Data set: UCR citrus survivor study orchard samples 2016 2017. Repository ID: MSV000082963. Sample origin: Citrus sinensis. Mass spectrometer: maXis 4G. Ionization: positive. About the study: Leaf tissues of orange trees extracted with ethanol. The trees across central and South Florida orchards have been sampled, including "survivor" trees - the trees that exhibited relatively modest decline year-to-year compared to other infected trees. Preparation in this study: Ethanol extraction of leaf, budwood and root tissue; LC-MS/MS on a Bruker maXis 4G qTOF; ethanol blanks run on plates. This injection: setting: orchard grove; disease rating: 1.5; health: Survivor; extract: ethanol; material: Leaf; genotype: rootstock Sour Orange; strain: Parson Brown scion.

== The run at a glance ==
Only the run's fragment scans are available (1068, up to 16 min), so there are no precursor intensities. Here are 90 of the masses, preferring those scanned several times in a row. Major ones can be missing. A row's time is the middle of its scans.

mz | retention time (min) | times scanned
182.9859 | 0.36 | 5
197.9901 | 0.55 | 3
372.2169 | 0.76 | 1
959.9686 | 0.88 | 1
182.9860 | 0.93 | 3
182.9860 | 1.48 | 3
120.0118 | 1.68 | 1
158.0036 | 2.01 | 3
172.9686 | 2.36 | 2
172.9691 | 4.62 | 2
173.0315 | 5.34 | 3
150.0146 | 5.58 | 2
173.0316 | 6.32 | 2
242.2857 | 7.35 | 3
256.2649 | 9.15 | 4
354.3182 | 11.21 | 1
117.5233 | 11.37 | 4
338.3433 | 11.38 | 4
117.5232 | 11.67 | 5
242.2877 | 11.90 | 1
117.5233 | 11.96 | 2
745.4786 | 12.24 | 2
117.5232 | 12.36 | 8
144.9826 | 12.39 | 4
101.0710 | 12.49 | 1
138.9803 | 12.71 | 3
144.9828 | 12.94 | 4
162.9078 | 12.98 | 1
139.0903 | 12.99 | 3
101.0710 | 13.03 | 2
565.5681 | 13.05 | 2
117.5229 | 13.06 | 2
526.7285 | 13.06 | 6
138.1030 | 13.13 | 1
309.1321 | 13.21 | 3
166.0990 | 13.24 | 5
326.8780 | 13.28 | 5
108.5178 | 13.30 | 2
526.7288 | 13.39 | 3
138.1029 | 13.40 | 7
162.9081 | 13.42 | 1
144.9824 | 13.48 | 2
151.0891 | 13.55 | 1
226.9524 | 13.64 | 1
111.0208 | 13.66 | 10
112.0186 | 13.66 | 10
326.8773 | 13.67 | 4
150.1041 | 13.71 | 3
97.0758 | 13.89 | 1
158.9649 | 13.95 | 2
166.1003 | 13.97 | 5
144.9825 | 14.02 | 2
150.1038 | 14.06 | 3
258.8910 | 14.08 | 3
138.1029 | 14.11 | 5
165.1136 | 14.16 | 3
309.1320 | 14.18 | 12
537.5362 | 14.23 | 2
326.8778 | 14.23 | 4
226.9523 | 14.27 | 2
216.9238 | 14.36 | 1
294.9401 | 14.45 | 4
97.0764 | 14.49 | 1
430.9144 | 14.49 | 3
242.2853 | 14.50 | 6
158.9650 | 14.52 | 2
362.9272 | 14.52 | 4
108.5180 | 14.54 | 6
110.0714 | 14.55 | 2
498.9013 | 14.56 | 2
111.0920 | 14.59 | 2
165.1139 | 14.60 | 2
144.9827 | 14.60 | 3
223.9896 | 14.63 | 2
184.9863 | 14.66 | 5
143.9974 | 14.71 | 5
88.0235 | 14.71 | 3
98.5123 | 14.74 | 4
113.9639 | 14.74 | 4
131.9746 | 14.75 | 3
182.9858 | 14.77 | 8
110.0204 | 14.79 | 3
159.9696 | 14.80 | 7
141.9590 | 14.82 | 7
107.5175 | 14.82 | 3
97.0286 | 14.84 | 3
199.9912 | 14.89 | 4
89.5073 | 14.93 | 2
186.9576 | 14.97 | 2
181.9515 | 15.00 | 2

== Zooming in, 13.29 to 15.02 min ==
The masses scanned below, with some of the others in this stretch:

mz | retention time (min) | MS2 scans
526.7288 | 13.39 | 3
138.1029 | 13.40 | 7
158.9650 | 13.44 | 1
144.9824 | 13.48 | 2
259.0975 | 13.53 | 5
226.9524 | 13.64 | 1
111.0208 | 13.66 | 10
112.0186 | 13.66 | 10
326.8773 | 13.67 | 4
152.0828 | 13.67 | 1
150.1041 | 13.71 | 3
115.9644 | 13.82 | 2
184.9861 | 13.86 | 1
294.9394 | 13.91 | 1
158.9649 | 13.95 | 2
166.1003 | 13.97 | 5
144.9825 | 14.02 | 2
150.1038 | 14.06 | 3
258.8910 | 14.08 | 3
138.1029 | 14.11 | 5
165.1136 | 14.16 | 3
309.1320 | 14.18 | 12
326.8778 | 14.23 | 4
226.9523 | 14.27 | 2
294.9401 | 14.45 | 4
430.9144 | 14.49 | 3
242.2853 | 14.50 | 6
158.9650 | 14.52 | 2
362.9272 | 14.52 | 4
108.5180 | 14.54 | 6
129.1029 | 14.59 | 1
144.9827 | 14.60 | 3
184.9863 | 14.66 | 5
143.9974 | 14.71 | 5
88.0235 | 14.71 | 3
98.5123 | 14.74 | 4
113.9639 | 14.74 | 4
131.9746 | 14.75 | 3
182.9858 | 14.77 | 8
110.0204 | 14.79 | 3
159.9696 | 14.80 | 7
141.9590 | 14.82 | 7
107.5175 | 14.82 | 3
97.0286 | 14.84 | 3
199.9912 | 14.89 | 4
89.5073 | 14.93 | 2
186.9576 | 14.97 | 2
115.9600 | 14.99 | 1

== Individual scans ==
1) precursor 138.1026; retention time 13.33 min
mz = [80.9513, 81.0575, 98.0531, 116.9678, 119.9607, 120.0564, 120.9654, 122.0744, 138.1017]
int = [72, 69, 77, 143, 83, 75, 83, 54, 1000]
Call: Best ion formula, uncertain: C7H12N3+. This scan alone may not settle the call.

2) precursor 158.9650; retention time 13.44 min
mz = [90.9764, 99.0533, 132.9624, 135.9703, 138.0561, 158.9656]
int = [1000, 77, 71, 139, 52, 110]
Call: Likely salt cluster ion. This scan alone may not settle the call.

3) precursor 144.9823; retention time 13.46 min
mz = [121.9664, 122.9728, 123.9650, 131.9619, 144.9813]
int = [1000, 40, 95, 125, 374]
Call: Likely inorganic or metal-containing ion.

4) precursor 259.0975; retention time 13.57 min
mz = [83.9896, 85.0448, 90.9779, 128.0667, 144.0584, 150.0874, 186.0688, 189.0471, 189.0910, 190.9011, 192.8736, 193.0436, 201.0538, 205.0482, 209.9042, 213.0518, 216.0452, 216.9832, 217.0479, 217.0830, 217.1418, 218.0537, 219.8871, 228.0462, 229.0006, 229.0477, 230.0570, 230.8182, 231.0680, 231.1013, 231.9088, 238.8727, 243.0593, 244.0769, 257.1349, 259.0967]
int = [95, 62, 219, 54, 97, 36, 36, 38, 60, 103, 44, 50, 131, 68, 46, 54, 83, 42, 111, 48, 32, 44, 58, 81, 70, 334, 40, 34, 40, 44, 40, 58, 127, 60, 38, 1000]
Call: Best ion formula, uncertain: C15H15O4+.

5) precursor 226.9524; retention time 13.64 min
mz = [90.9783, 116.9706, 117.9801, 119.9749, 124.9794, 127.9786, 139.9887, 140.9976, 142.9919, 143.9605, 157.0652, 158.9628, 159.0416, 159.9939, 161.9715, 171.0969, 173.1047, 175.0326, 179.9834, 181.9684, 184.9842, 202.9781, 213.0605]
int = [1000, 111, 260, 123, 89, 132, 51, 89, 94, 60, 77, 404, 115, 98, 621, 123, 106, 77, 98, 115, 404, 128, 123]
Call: Likely salt cluster ion.

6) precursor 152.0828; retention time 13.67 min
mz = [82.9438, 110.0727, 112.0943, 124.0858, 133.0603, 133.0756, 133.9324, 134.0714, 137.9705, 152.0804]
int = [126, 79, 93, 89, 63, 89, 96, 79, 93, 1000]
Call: Best ion formula, uncertain: C7H10N3O+. This scan alone may not settle the call.

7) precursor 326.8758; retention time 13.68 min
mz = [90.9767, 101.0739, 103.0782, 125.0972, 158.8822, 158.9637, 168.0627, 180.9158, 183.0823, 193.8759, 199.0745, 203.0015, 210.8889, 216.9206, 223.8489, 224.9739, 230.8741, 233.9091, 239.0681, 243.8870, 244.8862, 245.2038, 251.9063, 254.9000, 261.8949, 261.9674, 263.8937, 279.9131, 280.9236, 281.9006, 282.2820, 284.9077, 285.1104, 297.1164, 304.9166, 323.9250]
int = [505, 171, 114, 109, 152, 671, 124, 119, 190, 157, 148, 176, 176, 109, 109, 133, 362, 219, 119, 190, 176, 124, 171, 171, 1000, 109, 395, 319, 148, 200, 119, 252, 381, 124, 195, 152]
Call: Likely inorganic or metal-containing ion. This scan alone may not settle the call.

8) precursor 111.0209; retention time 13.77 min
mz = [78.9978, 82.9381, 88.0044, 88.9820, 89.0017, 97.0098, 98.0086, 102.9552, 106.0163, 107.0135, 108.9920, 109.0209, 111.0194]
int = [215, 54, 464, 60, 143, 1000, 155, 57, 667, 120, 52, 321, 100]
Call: Best ion formula, uncertain: C2H8O3P+. This scan alone may not settle the call. Much of the strong signal is not assigned to this ion.

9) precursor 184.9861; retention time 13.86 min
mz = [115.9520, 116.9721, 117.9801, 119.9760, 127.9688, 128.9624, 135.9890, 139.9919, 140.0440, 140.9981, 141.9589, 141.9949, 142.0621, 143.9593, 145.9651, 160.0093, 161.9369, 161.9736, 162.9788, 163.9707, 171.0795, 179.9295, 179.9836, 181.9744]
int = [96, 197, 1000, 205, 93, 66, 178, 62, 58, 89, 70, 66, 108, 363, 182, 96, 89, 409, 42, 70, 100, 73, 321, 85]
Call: Likely inorganic or metal-containing ion.

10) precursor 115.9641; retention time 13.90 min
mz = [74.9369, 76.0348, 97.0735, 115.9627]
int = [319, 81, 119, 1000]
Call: Likely inorganic or metal-containing ion. This scan alone may not settle the call.

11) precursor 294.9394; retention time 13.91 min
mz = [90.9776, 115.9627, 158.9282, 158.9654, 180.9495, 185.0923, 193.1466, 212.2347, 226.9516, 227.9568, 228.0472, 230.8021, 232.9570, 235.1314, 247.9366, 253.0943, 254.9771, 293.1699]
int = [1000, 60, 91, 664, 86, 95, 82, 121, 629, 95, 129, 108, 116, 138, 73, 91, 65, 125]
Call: Likely salt cluster ion.

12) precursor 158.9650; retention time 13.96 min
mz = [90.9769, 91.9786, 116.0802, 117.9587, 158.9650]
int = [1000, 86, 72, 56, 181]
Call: Likely salt cluster ion. This scan alone may not settle the call.

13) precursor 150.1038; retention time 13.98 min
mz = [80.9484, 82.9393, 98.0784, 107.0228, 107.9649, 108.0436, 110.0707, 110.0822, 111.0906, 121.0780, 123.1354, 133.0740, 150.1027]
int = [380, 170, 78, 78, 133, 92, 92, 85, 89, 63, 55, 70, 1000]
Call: Best ion formula, uncertain: C8H12N3+. This scan alone may not settle the call.

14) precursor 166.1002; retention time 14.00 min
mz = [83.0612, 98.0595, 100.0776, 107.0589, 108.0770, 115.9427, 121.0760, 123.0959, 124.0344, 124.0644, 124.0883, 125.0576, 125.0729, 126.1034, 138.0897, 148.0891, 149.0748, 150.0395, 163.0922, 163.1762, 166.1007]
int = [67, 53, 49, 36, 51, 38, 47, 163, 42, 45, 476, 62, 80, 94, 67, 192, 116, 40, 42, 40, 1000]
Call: Precursor loses H2O to 148.0891.

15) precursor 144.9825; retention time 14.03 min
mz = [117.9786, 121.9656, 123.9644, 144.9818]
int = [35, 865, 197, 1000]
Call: Likely inorganic or metal-containing ion.

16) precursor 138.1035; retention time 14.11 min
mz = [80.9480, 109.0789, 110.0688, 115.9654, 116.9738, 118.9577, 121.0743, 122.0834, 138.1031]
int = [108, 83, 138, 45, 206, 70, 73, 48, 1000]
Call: Best ion formula, uncertain: C7H12N3+. This scan alone may not settle the call.

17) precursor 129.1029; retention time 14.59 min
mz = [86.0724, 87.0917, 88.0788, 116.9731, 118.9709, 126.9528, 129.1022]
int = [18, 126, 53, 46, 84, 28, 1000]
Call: Ion formula C6H13N2O+; adduct and structure open. This scan alone may not settle the call.

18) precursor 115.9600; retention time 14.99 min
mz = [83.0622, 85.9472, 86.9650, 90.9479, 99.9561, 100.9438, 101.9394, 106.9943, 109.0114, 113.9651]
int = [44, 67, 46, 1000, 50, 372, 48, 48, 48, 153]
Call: Likely inorganic or metal-containing ion.

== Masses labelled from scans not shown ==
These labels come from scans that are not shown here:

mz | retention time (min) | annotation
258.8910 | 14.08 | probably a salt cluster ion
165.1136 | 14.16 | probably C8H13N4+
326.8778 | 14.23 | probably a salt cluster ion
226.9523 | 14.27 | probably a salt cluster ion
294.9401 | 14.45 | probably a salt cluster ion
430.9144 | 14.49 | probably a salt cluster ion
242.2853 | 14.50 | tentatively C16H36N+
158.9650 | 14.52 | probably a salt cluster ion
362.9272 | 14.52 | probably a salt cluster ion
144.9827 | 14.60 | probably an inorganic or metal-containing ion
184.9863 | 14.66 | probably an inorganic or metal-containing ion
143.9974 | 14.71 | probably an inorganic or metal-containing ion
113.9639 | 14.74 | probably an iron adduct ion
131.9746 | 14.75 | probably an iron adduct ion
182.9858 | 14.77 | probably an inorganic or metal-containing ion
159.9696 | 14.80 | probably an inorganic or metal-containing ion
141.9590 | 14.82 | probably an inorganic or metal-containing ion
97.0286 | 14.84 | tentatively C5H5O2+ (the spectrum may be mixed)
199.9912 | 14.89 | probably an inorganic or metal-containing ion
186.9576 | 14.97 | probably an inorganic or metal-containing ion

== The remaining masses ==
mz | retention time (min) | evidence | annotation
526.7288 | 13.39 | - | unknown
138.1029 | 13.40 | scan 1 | tentatively C7H12N3+
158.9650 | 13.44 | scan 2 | probably a salt cluster ion
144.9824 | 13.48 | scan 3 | probably an inorganic or metal-containing ion
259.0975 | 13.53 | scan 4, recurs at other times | tentatively C15H15O4+ (perhaps background, or a peak's tail)
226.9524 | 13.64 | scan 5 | probably a salt cluster ion
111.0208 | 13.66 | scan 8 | tentatively C2H8O3P+ (the spectrum may be mixed)
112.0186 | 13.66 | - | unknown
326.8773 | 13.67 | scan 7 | probably an inorganic or metal-containing ion
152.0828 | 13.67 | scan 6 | tentatively C7H10N3O+
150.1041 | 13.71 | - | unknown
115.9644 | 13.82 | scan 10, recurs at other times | probably an inorganic or metal-containing ion (perhaps background, or a peak's tail)
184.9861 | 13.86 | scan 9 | probably an inorganic or metal-containing ion
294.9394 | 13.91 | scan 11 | probably a salt cluster ion
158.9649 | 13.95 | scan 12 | probably a salt cluster ion
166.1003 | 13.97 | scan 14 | unknown
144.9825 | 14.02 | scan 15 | probably an inorganic or metal-containing ion
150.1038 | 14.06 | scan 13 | tentatively C8H12N3+
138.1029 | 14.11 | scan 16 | tentatively C7H12N3+
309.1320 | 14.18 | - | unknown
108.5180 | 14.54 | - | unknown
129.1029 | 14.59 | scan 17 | probably C6H13N2O+
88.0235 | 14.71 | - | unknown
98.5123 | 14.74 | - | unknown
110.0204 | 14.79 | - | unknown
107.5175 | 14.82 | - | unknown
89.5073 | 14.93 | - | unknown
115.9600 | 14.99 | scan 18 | probably an inorganic or metal-containing ion